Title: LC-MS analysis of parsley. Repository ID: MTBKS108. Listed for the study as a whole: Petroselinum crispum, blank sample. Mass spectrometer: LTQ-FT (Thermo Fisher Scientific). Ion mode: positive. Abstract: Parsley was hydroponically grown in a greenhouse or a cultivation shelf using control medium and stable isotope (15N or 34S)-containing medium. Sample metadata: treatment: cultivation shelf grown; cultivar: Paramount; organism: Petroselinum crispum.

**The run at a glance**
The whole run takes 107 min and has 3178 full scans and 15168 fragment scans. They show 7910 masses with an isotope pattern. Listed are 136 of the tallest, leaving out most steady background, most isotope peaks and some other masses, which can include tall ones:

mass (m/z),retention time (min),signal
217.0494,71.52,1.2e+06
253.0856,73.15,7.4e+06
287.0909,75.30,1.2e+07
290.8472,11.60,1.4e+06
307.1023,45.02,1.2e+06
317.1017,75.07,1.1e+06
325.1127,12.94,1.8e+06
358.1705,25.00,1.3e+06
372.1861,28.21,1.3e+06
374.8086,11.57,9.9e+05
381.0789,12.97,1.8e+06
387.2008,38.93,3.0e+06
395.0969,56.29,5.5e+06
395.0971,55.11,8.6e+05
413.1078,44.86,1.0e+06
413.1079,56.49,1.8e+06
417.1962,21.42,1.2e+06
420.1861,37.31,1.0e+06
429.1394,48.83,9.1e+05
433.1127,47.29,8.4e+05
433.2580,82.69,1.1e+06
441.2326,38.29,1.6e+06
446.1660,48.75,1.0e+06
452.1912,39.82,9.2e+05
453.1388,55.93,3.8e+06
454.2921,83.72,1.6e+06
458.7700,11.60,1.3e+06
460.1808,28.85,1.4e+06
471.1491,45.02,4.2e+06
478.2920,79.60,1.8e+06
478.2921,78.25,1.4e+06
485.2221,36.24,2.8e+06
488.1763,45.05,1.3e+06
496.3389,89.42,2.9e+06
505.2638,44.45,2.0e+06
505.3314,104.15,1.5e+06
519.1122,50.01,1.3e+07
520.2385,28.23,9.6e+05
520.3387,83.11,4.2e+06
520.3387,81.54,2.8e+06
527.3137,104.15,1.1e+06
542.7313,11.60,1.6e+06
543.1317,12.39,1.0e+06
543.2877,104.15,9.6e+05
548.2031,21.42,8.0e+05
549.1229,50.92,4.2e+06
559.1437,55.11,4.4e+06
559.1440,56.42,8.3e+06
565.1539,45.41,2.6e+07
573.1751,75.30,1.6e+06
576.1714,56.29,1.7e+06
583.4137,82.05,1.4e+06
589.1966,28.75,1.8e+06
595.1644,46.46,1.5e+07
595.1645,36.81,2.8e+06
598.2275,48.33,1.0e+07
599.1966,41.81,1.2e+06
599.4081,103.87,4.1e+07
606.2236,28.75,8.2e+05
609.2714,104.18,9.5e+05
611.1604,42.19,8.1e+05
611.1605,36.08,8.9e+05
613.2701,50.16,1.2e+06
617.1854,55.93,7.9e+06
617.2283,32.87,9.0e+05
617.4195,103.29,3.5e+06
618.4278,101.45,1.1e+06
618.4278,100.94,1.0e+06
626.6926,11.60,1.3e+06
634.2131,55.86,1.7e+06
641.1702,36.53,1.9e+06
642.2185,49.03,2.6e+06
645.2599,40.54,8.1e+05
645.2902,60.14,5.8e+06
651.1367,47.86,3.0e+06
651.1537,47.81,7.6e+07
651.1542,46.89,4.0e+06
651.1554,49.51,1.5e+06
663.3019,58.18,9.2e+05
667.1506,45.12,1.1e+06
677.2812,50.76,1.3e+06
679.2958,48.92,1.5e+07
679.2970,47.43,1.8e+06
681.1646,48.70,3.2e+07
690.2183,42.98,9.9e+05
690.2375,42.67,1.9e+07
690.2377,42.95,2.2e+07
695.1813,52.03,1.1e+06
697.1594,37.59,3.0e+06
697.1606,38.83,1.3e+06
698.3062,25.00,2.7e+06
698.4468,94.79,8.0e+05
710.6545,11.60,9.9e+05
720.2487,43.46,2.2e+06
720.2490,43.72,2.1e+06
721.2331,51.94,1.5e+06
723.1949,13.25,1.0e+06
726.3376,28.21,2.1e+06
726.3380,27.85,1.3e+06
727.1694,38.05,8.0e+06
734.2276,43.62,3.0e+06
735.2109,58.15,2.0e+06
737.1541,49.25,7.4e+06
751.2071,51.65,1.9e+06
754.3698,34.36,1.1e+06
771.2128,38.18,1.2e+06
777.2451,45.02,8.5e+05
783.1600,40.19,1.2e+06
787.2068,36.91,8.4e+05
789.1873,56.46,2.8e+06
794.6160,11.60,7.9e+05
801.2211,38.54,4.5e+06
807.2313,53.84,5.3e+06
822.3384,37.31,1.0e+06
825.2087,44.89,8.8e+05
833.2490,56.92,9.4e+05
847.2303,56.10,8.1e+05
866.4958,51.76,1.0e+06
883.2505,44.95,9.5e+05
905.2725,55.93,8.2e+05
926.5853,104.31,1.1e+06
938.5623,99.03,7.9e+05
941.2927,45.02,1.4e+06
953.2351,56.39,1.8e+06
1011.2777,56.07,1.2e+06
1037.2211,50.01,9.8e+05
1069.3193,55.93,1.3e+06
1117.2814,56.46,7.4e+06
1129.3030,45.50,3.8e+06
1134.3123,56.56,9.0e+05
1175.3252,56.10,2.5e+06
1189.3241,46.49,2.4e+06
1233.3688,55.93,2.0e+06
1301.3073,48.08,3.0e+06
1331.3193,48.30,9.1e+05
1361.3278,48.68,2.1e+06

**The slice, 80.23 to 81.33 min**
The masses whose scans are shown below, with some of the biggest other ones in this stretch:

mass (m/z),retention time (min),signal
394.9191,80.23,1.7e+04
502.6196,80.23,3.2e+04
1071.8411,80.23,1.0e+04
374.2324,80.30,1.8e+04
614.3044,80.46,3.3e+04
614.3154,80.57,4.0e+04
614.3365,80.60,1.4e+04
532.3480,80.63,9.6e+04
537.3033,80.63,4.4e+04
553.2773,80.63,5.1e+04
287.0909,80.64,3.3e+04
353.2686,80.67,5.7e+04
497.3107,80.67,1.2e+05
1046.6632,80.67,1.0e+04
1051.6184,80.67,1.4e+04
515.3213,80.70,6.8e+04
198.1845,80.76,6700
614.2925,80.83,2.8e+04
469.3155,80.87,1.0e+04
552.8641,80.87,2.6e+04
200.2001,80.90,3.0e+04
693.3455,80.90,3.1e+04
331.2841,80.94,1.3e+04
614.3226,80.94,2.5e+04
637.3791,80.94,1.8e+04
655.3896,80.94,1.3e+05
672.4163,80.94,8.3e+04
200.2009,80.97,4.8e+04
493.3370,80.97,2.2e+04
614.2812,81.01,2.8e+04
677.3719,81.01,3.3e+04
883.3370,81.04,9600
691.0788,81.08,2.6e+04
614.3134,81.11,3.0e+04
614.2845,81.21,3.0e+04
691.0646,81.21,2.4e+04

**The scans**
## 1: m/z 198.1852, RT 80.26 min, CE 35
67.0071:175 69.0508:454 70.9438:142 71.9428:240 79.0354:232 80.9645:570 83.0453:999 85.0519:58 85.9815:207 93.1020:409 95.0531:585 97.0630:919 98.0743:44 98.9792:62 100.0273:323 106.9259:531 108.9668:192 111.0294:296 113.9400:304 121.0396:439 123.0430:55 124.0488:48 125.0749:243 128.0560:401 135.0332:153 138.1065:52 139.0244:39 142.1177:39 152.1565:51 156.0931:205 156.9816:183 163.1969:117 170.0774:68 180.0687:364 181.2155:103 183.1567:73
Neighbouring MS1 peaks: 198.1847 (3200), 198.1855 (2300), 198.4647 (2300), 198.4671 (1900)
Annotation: Tentative composition C12H24NO+. Much of the strong signal is not assigned to this ion. The spectrum may be mixed.

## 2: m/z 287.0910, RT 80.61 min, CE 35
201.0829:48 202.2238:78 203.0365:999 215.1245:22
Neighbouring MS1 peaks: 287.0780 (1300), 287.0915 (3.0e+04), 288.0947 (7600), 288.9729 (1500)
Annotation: Tentative composition C16H15O5+. A better scan would help confirm this. Much of the strong signal is not assigned to this ion.

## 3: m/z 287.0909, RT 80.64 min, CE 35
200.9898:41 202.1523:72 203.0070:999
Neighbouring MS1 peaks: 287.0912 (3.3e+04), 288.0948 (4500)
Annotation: Tentative composition C16H15O5+. A better scan would help confirm this. Much of the strong signal is not assigned to this ion.

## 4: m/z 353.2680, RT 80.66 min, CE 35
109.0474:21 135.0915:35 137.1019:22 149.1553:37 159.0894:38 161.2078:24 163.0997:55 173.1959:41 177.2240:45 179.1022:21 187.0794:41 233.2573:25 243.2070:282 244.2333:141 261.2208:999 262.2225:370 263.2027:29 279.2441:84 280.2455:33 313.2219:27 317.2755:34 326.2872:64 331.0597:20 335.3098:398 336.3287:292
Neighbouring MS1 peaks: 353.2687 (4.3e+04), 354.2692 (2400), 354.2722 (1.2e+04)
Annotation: Tentative composition C21H37O4+. This spectrum alone may not be enough to confirm it. Much of the strong signal is not assigned to this ion.

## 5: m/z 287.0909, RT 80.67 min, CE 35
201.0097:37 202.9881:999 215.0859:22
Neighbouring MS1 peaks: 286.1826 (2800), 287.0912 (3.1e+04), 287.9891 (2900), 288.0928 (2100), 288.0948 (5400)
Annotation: Tentative composition C16H15O5+. A better scan would help confirm this. Much of the strong signal is not assigned to this ion.

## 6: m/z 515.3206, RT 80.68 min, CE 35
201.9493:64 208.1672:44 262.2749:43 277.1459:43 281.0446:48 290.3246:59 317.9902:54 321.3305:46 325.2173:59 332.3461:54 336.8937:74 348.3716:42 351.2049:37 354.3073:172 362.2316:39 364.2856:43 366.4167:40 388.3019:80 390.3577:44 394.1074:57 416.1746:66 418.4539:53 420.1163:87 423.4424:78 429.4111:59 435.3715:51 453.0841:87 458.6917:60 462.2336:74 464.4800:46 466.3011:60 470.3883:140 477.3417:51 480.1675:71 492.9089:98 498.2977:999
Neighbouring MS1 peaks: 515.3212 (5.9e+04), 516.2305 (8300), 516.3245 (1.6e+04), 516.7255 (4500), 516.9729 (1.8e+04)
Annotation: Ranked ion formulas (unconfirmed): C28H43N4O5+ 0.30. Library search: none.

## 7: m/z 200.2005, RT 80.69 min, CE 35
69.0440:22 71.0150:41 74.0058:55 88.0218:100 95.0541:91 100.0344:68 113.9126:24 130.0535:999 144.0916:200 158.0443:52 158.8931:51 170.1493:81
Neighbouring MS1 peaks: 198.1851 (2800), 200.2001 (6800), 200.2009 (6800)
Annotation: Tentative composition C12H26NO+. Much of the strong signal is not assigned to this ion.

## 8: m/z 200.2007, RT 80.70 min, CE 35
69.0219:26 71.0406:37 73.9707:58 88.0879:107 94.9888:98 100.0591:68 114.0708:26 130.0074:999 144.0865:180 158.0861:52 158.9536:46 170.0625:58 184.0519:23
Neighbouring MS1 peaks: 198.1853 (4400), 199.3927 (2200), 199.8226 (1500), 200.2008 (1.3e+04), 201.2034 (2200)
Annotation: Tentative composition C12H26NO+. Much of the strong signal is not assigned to this ion.

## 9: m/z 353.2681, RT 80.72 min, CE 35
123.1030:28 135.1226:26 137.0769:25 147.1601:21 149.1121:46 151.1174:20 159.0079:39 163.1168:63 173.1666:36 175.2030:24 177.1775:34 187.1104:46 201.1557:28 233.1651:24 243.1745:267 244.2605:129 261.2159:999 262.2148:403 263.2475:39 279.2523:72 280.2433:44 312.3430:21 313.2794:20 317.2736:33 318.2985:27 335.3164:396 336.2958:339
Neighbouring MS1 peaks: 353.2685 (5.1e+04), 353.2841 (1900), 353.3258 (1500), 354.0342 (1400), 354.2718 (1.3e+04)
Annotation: Tentative composition C21H37O4+. This spectrum alone may not be enough to confirm it. Much of the strong signal is not assigned to this ion.

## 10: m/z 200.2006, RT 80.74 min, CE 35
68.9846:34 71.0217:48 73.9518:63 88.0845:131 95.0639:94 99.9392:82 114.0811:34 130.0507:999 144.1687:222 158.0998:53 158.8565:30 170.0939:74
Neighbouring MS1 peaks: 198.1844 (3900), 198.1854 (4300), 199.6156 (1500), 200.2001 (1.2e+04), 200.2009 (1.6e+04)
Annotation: Tentative composition C12H26NO+. Much of the strong signal is not assigned to this ion.

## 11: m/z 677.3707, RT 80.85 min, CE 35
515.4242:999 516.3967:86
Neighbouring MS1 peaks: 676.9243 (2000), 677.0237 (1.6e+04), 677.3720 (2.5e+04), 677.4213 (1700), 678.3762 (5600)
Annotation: Ranked ion formulas (unconfirmed): C35H60NaO7P2+ 0.66. Top candidate: [M+Na]+ of C35H60O7P2. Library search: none.

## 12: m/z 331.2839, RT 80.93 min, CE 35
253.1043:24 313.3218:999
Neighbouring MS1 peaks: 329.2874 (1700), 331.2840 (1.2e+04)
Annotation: Tentative composition C19H39O4+. A better scan would help confirm this. Much of the strong signal is not assigned to this ion.

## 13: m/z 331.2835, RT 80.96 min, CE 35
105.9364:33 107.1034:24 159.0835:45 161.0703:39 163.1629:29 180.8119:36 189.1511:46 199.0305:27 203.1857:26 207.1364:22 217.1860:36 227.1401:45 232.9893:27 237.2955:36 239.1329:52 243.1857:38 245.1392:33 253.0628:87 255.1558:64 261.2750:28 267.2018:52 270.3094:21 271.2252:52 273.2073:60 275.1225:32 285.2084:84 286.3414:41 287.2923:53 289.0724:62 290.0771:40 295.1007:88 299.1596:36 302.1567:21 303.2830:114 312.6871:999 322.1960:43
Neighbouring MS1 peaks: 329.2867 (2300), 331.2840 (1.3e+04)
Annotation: Tentative composition C19H39O4+. A better scan would help confirm this. Much of the strong signal is not assigned to this ion.

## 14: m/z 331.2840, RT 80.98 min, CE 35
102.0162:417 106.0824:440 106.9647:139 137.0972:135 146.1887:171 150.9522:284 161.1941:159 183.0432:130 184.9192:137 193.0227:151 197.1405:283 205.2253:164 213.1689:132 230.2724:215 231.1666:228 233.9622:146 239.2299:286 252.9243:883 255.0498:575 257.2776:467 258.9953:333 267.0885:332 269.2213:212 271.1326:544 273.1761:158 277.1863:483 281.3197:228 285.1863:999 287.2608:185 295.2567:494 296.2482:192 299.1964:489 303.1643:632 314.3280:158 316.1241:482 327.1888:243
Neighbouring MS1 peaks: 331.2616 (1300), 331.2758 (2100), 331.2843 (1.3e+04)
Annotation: Tentative composition C19H39O4+. A better scan would help confirm this. Much of the strong signal is not assigned to this ion.

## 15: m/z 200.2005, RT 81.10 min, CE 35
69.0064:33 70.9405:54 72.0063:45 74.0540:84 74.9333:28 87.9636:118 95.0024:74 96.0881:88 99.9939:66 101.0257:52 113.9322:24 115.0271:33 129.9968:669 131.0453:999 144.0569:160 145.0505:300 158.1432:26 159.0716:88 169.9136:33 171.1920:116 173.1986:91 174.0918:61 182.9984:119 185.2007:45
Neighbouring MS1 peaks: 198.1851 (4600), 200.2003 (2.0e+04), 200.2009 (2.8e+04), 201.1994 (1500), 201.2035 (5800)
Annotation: Tentative composition C12H26NO+. Much of the strong signal is not assigned to this ion.

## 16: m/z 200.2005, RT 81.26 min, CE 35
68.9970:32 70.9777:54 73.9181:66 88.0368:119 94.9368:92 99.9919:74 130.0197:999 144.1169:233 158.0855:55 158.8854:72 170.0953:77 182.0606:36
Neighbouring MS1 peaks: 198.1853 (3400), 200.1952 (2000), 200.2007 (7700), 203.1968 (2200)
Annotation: Tentative composition C12H26NO+. Much of the strong signal is not assigned to this ion.

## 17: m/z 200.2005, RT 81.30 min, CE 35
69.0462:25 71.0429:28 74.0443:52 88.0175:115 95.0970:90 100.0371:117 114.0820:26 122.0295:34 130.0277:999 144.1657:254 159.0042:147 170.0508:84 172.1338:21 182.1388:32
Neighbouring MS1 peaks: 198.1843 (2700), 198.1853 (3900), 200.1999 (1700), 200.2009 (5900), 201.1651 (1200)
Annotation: Tentative composition C12H26NO+. A better scan would help confirm this. Much of the strong signal is not assigned to this ion.

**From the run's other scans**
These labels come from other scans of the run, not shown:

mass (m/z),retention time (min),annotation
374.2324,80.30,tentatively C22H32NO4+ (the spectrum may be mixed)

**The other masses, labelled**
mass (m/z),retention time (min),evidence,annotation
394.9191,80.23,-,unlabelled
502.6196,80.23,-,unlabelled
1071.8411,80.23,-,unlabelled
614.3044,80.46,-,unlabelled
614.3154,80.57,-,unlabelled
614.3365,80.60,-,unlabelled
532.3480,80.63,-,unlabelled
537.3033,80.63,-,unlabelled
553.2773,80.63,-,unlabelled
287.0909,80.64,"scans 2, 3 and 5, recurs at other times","tentatively C16H15O5+ (the spectrum may be mixed) (perhaps background, or a peak's tail)"
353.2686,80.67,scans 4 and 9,tentatively C21H37O4+ (the spectrum may be mixed)
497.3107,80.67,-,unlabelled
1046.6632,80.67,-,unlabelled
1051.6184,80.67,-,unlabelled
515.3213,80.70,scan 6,unlabelled
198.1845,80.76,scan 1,tentatively C12H24NO+ (the spectrum may be mixed)
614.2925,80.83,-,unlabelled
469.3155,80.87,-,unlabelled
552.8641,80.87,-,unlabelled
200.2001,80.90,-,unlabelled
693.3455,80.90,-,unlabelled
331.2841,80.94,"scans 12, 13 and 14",tentatively C19H39O4+ (the spectrum may be mixed)
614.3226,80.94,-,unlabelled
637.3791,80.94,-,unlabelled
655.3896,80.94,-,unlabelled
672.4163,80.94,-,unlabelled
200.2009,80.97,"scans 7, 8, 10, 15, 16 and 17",tentatively C12H26NO+ (the spectrum may be mixed)
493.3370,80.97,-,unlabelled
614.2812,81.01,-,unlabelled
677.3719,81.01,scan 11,unlabelled
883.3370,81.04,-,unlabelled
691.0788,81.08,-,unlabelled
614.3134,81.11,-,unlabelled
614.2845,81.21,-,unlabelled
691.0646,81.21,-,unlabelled